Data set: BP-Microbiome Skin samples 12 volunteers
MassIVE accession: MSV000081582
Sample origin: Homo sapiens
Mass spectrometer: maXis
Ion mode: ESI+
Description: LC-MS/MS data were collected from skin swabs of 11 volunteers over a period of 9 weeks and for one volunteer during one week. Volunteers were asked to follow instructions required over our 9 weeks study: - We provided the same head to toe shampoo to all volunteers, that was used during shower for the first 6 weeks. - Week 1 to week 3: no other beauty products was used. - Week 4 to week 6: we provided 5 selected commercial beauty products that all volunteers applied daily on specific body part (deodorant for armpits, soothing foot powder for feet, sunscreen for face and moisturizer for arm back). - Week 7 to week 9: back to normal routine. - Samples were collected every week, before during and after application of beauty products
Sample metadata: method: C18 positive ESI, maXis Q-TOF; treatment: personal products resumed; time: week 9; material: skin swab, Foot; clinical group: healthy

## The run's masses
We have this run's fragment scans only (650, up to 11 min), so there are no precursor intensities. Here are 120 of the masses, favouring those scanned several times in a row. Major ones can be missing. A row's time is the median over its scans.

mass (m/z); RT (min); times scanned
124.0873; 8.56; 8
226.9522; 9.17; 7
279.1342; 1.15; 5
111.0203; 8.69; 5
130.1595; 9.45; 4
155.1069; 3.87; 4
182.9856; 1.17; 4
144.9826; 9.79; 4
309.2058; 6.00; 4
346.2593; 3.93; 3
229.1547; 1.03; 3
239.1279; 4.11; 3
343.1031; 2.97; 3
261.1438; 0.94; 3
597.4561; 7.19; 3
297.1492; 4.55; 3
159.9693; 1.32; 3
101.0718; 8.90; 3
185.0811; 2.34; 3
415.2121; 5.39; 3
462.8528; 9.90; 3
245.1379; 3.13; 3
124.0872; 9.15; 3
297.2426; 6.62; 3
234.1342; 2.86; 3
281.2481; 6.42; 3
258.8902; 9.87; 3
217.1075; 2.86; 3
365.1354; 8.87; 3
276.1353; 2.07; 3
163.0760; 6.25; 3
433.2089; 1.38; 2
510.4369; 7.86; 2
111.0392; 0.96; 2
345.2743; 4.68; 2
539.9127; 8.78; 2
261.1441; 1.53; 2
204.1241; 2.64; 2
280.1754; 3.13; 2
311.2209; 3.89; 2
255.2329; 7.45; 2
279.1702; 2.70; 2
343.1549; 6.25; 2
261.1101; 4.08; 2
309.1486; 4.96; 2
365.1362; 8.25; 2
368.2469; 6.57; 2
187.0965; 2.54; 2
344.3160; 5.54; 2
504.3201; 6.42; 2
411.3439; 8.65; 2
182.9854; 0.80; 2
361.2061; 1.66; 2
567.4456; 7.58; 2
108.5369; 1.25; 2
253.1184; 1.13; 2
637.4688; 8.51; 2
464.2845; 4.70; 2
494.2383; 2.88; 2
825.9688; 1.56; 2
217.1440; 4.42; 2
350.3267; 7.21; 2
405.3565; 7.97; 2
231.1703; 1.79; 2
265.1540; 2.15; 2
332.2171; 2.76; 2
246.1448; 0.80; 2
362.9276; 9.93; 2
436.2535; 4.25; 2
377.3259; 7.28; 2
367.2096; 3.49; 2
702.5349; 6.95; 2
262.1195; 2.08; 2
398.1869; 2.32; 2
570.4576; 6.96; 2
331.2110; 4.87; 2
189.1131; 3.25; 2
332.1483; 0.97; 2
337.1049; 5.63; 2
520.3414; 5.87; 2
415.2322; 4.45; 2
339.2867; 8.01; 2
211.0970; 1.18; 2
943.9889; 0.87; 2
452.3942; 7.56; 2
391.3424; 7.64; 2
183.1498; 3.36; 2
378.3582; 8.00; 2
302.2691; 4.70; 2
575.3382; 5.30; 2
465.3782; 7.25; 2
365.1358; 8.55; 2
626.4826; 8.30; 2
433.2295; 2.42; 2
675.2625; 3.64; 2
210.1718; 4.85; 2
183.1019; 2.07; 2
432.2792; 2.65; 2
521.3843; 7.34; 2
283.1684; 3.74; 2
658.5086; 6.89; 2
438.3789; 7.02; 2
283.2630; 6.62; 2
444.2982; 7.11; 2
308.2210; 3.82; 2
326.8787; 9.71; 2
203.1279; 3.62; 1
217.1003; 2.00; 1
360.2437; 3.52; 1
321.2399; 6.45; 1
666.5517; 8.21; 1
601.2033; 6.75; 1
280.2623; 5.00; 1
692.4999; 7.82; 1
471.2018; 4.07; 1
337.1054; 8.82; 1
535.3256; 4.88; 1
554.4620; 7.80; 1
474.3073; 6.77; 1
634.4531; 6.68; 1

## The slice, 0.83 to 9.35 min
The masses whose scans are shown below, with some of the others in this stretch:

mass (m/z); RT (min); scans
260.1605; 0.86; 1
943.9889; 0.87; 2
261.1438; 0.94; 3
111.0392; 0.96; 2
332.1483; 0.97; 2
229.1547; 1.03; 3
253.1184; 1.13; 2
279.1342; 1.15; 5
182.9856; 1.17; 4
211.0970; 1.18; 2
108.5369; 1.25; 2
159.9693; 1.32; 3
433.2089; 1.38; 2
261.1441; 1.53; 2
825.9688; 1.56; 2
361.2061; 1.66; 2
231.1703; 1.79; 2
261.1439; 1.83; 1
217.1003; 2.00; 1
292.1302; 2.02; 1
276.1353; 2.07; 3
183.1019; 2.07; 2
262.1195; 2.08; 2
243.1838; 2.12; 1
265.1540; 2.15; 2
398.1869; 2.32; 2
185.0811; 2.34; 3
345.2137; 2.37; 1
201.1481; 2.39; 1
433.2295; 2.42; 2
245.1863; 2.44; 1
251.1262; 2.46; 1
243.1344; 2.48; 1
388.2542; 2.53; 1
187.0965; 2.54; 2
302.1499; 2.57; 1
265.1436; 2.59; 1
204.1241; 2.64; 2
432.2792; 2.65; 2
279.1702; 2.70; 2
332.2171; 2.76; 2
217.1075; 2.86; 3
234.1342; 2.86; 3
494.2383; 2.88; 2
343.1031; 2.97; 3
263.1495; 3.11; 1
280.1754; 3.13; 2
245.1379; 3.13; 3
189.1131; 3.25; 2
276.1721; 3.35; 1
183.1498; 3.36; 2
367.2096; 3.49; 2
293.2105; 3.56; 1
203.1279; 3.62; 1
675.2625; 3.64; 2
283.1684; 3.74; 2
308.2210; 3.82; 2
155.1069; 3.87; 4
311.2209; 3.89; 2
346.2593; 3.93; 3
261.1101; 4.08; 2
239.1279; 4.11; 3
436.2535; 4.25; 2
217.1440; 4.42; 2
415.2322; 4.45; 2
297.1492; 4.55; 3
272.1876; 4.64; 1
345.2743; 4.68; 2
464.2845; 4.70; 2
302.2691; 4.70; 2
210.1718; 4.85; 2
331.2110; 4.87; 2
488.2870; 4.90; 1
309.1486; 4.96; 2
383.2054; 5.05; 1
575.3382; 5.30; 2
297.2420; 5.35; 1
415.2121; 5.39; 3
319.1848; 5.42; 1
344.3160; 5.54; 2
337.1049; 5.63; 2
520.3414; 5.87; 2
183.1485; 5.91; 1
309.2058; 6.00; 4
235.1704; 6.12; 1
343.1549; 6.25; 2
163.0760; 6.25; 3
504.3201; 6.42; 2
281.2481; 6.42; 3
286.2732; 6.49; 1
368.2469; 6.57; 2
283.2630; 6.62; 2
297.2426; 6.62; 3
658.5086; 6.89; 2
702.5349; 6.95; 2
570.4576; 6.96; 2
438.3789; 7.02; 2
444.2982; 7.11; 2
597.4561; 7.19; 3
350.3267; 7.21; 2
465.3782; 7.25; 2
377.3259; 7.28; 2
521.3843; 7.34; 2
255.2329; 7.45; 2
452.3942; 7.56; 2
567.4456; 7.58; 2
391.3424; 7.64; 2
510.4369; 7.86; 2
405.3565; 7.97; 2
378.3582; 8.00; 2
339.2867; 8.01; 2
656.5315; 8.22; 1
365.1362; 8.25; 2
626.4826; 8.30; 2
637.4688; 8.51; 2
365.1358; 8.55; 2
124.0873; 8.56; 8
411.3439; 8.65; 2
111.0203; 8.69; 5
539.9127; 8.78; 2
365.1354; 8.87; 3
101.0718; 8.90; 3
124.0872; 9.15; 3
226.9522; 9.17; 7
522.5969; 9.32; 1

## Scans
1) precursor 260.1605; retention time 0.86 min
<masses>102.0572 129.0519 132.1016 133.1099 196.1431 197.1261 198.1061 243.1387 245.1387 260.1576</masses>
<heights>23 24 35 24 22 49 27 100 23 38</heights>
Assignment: Ion formula C11H22N3O4+; adduct and structure open. Another ion of the same compound would help confirm this. Much of the strong signal is not assigned to this ion.

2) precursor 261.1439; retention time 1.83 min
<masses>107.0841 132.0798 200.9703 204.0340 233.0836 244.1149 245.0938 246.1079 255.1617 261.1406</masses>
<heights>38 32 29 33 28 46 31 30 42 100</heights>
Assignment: No confident formula. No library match.

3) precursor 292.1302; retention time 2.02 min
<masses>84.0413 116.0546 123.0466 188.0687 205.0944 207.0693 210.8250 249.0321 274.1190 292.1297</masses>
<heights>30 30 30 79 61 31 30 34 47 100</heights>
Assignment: Mass differences fit H2O to 274.1190. No confident formula. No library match.

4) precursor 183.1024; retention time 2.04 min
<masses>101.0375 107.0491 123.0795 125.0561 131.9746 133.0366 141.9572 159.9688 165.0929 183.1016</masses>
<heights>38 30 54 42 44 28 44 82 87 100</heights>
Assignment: Ion formula probably C10H15O3+. Much of the strong signal is not assigned to this ion.

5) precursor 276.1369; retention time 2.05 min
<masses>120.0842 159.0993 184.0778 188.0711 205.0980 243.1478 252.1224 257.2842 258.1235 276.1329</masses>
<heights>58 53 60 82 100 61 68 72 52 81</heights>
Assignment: No confident formula. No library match.

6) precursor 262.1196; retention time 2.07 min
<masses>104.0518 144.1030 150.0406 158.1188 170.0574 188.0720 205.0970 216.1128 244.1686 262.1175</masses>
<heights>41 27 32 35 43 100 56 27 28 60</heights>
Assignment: Likely Glycyl-tryptophan, NCC(=O)NC(Cc1c[nH]c2ccccc12)C(=O)O or a close isomer (C13H15N3O3, [M+H]+).

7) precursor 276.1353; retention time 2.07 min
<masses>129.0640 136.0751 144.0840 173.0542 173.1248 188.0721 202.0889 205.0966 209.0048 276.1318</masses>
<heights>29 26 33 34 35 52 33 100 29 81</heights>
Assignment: Ion formula probably C14H18N3O3+.

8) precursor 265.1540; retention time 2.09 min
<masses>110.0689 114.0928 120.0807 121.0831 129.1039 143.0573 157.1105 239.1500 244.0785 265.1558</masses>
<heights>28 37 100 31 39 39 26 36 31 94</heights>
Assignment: Ion formula probably C14H21N2O3+. Confidence 0.71.
Peak formulas, by exact mass: 120.0807 C8H10N+; 265.1558 C14H21N2O3+ precursor
Chance of each structure for C14H20N2O3 [M+H]+: Phenylalanylvaline, CC(C)C(NC(=O)C(N)Cc1ccccc1)C(=O)O (18%); something else (82%)

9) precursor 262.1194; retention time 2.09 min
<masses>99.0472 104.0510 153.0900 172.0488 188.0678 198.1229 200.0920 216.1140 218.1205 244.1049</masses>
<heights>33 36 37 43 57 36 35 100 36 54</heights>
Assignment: Mass differences fit CH2O2 to 216.1140. No confident formula. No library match.

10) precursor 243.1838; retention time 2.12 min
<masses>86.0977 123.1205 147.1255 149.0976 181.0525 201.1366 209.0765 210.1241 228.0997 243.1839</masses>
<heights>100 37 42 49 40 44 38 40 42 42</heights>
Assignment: Mass differences fit C3H6 to 201.1366. Low-mass fragments fit 86.0977 C5H12N+. No confident formula. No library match.

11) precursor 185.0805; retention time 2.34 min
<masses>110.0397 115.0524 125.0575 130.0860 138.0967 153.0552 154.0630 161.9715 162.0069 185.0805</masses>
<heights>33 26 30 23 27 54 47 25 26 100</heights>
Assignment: C9H13O4+; most likely C9H12O4 as [M+H]+. No structure assigned. Much of the strong signal is not assigned to this ion.

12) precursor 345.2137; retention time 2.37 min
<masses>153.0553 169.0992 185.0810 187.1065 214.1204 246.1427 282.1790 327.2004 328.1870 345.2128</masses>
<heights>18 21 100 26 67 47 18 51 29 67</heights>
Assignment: Ion formula probably C15H29N4O5+. Confidence 0.81.
Peak formulas, by exact mass: 153.0553 C8H9O3+; 187.1065 C8H15N2O3+; 246.1427 C10H20N3O4+ (loss of C5H9NO); 282.1790 C14H24N3O3+ (loss of CH5NO2); 327.2004 C15H27N4O4+ (loss of H2O); 328.1870 C15H26N3O5+ (loss of NH3); 345.2128 C15H29N4O5+ precursor
Chance of each structure for C15H28N4O5 [M+H]+: Val-Asn-Leu, CC(C)CC(NC(=O)C(CC(N)=O)NC(=O)C(N)C(C)C)C(=O)O (6%); Val-Asn-Ile, CCC(C)C(NC(=O)C(CC(N)=O)NC(=O)C(N)C(C)C)C(=O)O (4%); something else (90%)

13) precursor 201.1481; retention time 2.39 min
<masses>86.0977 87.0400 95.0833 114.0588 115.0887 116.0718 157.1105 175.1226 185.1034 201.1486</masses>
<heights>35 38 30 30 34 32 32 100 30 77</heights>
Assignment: No confident formula. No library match.

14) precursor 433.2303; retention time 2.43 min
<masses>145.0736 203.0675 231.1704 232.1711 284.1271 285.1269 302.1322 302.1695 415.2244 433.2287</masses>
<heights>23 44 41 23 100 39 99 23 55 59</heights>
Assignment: No confident formula. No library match.

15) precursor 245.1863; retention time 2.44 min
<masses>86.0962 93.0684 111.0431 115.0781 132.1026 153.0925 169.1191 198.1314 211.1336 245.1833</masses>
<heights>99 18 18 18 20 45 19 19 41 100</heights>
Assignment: Ion formula probably C12H25N2O3+.

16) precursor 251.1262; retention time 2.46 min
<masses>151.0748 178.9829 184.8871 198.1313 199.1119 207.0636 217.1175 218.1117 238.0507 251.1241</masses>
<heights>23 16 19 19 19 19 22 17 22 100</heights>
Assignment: Ion formula probably C12H20NaO4+. This scan alone may not settle the call.

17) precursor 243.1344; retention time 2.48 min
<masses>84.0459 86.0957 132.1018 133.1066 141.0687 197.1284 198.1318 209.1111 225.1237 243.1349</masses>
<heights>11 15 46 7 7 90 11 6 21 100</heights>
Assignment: [M+H]+ of C11H18N2O4; a weak lead is Pyroglutamylleucine, CC(C)CC(NC(=O)C1CCC(=O)N1)C(=O)O or something close to it. Confidence 0.51. Likely class: Carboxylic acids and derivatives.
Peak formulas, by exact mass: 86.0957 C5H12N+; 132.1018 C6H14NO2+; 197.1284 C10H17N2O2+ (loss of CH2O2); 225.1237 C11H17N2O3+ (loss of H2O); 243.1349 C11H19N2O4+ precursor
Chance of each structure for C11H18N2O4 [M+H]+: Pyroglutamylleucine, CC(C)CC(NC(=O)C1CCC(=O)N1)C(=O)O (43%); PyroglutamylIsoleucine, CCC(C)C(NC(=O)C1CCC(=O)N1)C(=O)O (9%); something else (48%)

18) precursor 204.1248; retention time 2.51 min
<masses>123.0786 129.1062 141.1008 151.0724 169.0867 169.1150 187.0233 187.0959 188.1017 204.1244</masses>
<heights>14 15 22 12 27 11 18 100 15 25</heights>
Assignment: C9H18NO4+; most likely C9H14O4 as [M+NH4]+. No structure assigned. This scan alone may not settle the call. Confidence 0.89.
Peak formulas, by exact mass: 169.0867 C9H13O3+ (loss of H2O + NH3); 187.0959 C9H15O4+ (loss of NH3); 204.1244 C9H18NO4+ precursor
Chance of each structure for C9H14O4 [M+NH4]+: 5-(2-Methylpropyl)tetrahydro-2-oxo-3-furancarboxylic acid, CC(C)CC1CC(C(=O)O)C(=O)O1 (11%); 5-Butyltetrahydro-2-oxo-3-furancarboxylic acid, CCCCC1CC(C(=O)O)C(=O)O1 (4%); 3-(Carboxymethyl)-2,2-dimethylcyclobutanecarboxylic acid, CC1(C)C(CC(=O)O)CC1C(=O)O (3%); 4-butyl-5-oxooxolane-2-carboxylic acid, CCCCC1CC(C(=O)O)OC1=O (3%); something else (79%)

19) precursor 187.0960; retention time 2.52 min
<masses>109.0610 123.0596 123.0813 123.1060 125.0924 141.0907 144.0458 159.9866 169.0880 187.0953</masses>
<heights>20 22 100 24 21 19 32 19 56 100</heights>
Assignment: Ion formula probably C9H15O4+.

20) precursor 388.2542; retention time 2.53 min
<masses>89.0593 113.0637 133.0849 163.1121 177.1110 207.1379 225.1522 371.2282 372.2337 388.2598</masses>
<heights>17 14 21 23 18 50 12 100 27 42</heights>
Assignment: [M+NH4]+ of C16H34O9, probably Octaethylene glycol, OCCOCCOCCOCCOCCOCCOCCOCCO. This scan alone may not settle the call. Confidence 0.78.
Peak formulas, by exact mass: 89.0593 C4H9O2+; 133.0849 C6H13O3+; 163.1121 C11H15O+; 177.1110 C8H17O4+; 207.1379 C13H19O2+; 371.2282 C16H35O9+ (loss of NH3)
Chance of each structure for C16H34O9 [M+NH4]+: Octaethylene glycol, OCCOCCOCCOCCOCCOCCOCCOCCO (78%); something else (22%)

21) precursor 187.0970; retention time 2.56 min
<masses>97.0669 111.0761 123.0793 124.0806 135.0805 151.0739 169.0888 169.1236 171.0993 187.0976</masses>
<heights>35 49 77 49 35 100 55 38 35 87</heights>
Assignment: Ion formula probably C9H15O4+.

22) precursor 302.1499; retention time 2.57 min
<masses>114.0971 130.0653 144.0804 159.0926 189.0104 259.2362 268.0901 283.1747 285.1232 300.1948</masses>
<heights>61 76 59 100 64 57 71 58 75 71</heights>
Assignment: Ion formula probably C16H20N3O3+. Much of the strong signal is not assigned to this ion.

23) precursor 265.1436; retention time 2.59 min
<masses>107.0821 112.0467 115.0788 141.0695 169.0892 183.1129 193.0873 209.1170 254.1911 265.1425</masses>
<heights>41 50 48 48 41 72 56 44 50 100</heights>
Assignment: Ion formula probably C15H21O4+. Much of the strong signal is not assigned to this ion.

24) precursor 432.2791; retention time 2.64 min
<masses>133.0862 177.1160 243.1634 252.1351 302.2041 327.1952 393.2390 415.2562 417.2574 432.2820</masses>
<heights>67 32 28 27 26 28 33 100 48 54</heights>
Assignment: Ion formula C18H42NO10+; adduct and structure open. This scan alone may not settle the call.

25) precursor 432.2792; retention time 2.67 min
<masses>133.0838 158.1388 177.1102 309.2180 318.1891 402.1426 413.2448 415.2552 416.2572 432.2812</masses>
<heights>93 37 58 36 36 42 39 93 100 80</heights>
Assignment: Ion formula C18H42NO10+; adduct and structure open. This scan alone may not settle the call. Much of the strong signal is not assigned to this ion.

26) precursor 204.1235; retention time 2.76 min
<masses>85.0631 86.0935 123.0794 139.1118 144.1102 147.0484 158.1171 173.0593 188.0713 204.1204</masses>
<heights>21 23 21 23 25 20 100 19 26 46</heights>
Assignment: Ion formula probably C9H18NO4+.

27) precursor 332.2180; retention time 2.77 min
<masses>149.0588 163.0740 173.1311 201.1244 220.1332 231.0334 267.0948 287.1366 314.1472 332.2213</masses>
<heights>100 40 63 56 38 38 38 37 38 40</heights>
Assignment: Ion formula probably C15H30N3O5+. This spectrum alone may not be enough to confirm it. Much of the strong signal is not assigned to this ion.

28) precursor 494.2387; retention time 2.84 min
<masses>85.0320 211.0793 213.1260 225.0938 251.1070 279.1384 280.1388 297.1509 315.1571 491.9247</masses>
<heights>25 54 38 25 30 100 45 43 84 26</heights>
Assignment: Ion formula probably C25H36NO9+. Confidence 0.63.
Peak formulas, by exact mass: 211.0793 C7H15O7+; 213.1260 C15H17O+; 251.1070 C17H15O2+; 315.1571 C19H23O4+

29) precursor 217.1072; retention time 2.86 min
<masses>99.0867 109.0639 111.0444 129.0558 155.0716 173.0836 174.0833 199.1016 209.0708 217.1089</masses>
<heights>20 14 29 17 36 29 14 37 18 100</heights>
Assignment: Ion formula C10H17O5+; adduct and structure open. This scan alone may not settle the call.

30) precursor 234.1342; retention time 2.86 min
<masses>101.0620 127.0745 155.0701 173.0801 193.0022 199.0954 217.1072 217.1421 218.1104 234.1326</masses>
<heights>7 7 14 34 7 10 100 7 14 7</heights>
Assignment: Tentatively Lactone G (AA-DEG), O=C1CCCCC(=O)OCCOCCO1 (C10H16O5, [M+NH4]+). This scan alone may not settle the call. Confidence 0.51.
Peak formulas, by exact mass: 127.0745 C7H11O2+; 155.0701 C8H11O3+; 173.0801 C8H13O4+ (loss of C2H7NO); 199.0954 C10H15O4+ (loss of H2O + NH3); 217.1072 C10H17O5+ (loss of NH3); 234.1326 C10H20NO5+ precursor
Chance of each structure for C10H16O5 [M+NH4]+: Lactone G (AA-DEG), O=C1CCCCC(=O)OCCOCCO1 (51%); 6-O-ethenyl 1-O-(2-hydroxyethyl) hexanedioate, C=COC(=O)CCCCC(=O)OCCO (4%); 6-(2-ethenoxyethoxy)-6-oxohexanoic acid, C=COCCOC(=O)CCCCC(=O)O (3%); something else (42%)

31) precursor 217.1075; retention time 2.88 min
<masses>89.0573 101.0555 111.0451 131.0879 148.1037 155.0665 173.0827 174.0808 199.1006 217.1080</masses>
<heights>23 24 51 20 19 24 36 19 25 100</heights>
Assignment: Comes out with scan 30, and together they fit one molecule, C10H16O5, as [M+NH4]+ there and [M+H]+ here. That would make the ion C10H17O5+.

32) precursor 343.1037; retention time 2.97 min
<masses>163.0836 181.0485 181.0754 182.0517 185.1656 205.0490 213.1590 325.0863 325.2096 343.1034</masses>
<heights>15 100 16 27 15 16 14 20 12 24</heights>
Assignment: Ion formula probably C15H19O9+. This scan alone may not settle the call. Much of the strong signal is not assigned to this ion.

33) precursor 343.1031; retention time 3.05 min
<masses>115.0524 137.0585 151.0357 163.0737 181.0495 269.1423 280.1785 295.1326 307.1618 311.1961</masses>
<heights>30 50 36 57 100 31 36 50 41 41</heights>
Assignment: Ion formula probably C15H19O9+. This scan alone may not settle the call. Much of the strong signal is not assigned to this ion.

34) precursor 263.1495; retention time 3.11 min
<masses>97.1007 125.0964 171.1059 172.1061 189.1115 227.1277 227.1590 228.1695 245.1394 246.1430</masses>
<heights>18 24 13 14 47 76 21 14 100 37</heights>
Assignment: Likely the lipid MG 9:1;O2 (C12H22O6, [M+H]+). This scan alone may not settle the call. Confidence 0.74.
Peak formulas, by exact mass: 97.1007 C7H13+; 125.0964 C8H13O+; 189.1115 C9H17O4+ (loss of C3H6O2); 227.1277 C12H19O4+ (loss of 2 H2O); 245.1394 C12H21O5+ (loss of H2O)

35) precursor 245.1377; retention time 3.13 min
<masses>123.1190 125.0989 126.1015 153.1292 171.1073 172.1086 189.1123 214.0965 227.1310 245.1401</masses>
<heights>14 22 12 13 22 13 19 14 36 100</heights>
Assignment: Ion formula C12H21O5+; adduct and structure open. This scan alone may not settle the call.

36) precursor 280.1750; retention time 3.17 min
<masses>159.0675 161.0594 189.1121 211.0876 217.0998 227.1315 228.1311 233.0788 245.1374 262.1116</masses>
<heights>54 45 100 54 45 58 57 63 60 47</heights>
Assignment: Elutes with scan 34, and the two masses fit one molecule, C12H22O6, as [M+H]+ there and [M+NH4]+ here. So this ion is probably C12H26NO6+.

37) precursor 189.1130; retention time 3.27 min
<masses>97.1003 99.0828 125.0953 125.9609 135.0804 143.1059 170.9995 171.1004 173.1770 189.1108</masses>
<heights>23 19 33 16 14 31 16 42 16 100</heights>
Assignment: C9H17O4+; most likely C9H16O4 as [M+H]+. No structure assigned. Confidence 0.88.
Peak formulas, by exact mass: 97.1003 C7H13+ (loss of C2H4O4); 125.0953 C8H13O+ (loss of CH2O2 + H2O); 135.0804 C9H11O+ (loss of 3 H2O); 143.1059 C8H15O2+ (loss of CH2O2); 171.1004 C9H15O3+ (loss of H2O); 189.1108 C9H17O4+ precursor

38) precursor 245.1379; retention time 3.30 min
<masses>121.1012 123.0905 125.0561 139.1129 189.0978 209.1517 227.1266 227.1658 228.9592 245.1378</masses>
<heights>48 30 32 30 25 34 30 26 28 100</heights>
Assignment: Ion formula probably C12H21O5+. This scan alone may not settle the call. Much of the strong signal is not assigned to this ion.

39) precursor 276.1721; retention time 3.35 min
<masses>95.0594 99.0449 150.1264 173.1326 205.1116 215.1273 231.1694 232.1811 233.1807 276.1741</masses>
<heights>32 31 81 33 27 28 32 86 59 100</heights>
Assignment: Mass differences fit CO2 to 232.1811. Low-mass fragments fit 173.1326 C13H17+, 99.0449 C5H7O2+. No confident formula. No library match.

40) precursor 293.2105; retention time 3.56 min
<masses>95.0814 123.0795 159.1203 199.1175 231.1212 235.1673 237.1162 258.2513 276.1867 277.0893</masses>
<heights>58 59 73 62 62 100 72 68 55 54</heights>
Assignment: Ion formula probably C18H29O3+. This spectrum alone may not be enough to confirm it. Much of the strong signal is not assigned to this ion.

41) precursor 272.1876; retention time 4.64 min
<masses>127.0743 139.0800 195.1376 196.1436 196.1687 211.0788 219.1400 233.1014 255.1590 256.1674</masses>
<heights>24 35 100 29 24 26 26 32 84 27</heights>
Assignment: Ion formula probably C14H26NO4+. This scan alone may not settle the call. Confidence 0.79.
Peak formulas, by exact mass: 127.0743 C7H11O2+; 195.1376 C12H19O2+ (loss of C2H7NO2); 196.1687 C12H22NO+ (loss of C2H4O3); 255.1590 C14H23O4+ (loss of NH3)

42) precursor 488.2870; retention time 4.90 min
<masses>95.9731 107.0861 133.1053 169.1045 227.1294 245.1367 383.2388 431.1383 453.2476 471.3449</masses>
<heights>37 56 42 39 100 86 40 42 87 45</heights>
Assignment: Mass differences fit H2O + NH3 to 453.2476. Low-mass fragments fit 107.0861 C8H11+. No confident formula. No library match.

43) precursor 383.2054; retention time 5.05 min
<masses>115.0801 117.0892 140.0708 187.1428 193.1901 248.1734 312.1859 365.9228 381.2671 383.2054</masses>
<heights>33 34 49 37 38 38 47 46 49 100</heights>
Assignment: No confident formula. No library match.

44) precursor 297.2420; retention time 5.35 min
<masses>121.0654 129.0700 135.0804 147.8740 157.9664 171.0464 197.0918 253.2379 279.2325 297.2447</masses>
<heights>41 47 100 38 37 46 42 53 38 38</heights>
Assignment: Ion formula C18H33O3+; adduct and structure open. Much of the strong signal is not assigned to this ion.

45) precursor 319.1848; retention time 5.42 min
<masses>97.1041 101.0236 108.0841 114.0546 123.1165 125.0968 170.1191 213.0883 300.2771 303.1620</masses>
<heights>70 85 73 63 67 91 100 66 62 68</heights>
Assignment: Low-mass fragments fit 101.0236 C4H5O3+. No confident formula. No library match.

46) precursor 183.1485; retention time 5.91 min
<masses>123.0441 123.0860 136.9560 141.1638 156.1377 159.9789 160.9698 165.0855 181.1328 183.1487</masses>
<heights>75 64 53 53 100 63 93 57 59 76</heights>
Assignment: Ion formula probably C10H19N2O+. This scan alone may not settle the call. Much of the strong signal is not assigned to this ion.

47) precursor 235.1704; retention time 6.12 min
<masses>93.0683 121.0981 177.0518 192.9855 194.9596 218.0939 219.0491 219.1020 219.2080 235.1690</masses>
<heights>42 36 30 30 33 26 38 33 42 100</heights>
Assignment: Ion formula probably C15H23O2+. This scan alone may not settle the call. Much of the strong signal is not assigned to this ion.

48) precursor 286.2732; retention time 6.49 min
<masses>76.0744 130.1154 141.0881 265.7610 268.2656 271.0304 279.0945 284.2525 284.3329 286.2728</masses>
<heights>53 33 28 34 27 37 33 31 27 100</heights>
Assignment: Ion formula probably C17H36NO2+. Much of the strong signal is not assigned to this ion.

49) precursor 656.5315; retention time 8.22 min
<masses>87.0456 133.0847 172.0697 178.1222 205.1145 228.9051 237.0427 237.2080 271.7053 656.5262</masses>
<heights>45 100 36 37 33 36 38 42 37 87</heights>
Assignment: Ion formula probably C34H74NO10+. This scan alone may not settle the call.

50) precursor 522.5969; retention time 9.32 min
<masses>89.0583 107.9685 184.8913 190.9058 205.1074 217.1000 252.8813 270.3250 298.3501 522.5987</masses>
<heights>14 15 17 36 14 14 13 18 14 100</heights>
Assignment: Low-mass fragments fit 89.0583 C4H9O2+. No confident formula. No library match.

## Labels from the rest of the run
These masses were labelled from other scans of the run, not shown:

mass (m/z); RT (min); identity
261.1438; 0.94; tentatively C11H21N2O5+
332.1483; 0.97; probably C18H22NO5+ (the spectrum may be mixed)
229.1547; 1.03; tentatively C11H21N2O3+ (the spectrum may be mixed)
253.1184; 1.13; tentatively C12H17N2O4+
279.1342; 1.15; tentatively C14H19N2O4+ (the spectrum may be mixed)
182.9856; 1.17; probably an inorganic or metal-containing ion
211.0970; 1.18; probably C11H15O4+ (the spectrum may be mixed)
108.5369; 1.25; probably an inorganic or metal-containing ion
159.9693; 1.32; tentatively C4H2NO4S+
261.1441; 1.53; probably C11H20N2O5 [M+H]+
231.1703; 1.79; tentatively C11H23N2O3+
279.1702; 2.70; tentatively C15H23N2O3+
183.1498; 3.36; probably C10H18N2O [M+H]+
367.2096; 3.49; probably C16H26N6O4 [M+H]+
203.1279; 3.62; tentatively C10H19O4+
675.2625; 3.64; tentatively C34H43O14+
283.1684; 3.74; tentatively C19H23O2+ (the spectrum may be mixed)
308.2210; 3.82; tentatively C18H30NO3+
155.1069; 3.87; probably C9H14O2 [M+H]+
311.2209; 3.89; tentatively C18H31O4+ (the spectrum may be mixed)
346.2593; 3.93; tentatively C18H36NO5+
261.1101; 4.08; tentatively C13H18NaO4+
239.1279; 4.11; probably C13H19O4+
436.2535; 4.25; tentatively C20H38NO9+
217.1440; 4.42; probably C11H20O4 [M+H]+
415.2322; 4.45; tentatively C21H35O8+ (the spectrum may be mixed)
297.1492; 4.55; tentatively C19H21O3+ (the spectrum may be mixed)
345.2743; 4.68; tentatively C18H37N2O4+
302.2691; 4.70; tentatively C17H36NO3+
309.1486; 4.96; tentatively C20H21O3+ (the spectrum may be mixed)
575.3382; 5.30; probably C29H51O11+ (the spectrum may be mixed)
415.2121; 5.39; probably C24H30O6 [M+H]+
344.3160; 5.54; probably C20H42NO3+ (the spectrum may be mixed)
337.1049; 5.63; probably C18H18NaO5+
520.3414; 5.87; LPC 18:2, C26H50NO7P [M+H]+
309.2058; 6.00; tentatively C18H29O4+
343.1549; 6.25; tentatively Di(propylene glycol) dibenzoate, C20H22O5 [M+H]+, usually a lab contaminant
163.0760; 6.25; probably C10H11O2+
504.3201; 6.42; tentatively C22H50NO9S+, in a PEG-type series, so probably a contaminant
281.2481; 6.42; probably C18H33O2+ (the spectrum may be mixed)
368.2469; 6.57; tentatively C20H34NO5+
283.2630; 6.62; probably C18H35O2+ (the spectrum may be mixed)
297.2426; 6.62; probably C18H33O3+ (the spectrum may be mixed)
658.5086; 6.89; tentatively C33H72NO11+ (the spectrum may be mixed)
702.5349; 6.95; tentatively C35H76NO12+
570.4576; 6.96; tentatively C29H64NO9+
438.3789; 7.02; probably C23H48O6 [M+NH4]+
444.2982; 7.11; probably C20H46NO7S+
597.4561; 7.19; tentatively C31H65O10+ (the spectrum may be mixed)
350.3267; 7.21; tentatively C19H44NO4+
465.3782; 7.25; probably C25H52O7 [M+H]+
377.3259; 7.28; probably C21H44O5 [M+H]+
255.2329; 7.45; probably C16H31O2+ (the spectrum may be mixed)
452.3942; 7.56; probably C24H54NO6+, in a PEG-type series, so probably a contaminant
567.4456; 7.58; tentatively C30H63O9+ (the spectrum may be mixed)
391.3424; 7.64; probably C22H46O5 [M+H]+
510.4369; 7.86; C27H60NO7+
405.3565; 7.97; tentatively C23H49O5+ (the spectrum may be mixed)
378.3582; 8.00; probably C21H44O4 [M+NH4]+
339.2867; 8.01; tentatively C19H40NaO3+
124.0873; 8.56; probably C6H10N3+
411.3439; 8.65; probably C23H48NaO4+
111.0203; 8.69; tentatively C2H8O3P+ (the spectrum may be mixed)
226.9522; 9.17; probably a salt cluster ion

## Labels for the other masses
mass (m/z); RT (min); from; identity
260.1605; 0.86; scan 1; probably C11H22N3O4+ (the spectrum may be mixed)
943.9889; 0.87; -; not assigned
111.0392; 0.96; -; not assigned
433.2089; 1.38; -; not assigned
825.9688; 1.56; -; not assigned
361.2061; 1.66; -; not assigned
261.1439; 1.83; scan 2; not assigned
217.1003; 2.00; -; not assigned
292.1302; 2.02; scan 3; not assigned
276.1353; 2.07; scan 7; tentatively C14H18N3O3+
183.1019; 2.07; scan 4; tentatively C10H15O3+ (the spectrum may be mixed)
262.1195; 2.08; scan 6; likely Glycyl-tryptophan or an isomer, C13H15N3O3 [M+H]+
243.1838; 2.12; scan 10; not assigned
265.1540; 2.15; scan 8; tentatively C14H21N2O3+
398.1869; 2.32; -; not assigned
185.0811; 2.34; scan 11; probably C9H12O4 [M+H]+ (the spectrum may be mixed)
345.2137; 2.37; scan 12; tentatively C15H29N4O5+
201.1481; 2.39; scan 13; not assigned
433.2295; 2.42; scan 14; not assigned
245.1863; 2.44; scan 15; tentatively C12H25N2O3+
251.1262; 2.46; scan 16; tentatively C12H20NaO4+
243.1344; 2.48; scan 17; tentatively Pyroglutamylleucine or an isomer, C11H18N2O4 [M+H]+
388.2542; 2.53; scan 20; likely Octaethylene glycol, C16H34O9 [M+NH4]+, usually a lab contaminant
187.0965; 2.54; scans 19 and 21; tentatively C9H15O4+
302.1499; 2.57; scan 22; tentatively C16H20N3O3+ (the spectrum may be mixed)
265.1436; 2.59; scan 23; tentatively C15H21O4+ (the spectrum may be mixed)
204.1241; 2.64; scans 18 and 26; probably C9H14O4 [M+NH4]+
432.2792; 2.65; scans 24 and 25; probably C18H42NO10+
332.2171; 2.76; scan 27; tentatively C15H30N3O5+ (the spectrum may be mixed)
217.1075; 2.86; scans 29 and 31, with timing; probably [M+H]+ of the molecule that gives 234.1342 (tentatively Lactone G (AA-DEG)), usually a lab contaminant
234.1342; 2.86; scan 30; tentatively Lactone G (AA-DEG), C10H16O5 [M+NH4]+, usually a lab contaminant
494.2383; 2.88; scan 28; tentatively C25H36NO9+
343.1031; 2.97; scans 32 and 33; tentatively C15H19O9+ (the spectrum may be mixed)
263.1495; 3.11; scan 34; likely MG 9:1;O2, C12H22O6 [M+H]+
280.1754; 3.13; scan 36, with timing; probably [M+NH4]+ of the molecule that gives 263.1495 (likely MG 9:1;O2)
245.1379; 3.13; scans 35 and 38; probably C12H21O5+
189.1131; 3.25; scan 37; probably C9H16O4 [M+H]+
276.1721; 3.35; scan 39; not assigned
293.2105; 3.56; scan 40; tentatively C18H29O3+ (the spectrum may be mixed)
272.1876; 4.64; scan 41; tentatively C14H26NO4+
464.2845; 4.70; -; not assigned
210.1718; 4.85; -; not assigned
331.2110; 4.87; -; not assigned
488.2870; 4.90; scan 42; not assigned
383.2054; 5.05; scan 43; not assigned
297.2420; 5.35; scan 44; probably C18H33O3+ (the spectrum may be mixed)
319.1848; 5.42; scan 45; not assigned
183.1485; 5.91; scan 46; tentatively C10H19N2O+ (the spectrum may be mixed)
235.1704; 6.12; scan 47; tentatively C15H23O2+ (the spectrum may be mixed)
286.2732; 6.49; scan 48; tentatively C17H36NO2+ (the spectrum may be mixed)
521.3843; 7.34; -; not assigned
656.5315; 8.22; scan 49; tentatively C34H74NO10+
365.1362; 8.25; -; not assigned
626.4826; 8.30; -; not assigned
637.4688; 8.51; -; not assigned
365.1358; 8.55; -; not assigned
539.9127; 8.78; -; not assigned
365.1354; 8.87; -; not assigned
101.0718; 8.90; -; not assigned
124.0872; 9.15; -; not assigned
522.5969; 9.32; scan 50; not assigned

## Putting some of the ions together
- At 2.86 min, 2 masses probably come from one molecule, tentatively Lactone G (AA-DEG) (C10H16O5), usually a lab contaminant: 234.1342 [M+NH4]+ and 217.1075 [M+H]+.
- At 3.11 min, 2 masses probably come from one molecule, likely MG 9:1;O2 (C12H22O6): 263.1495 [M+H]+ and 280.1754 [M+NH4]+.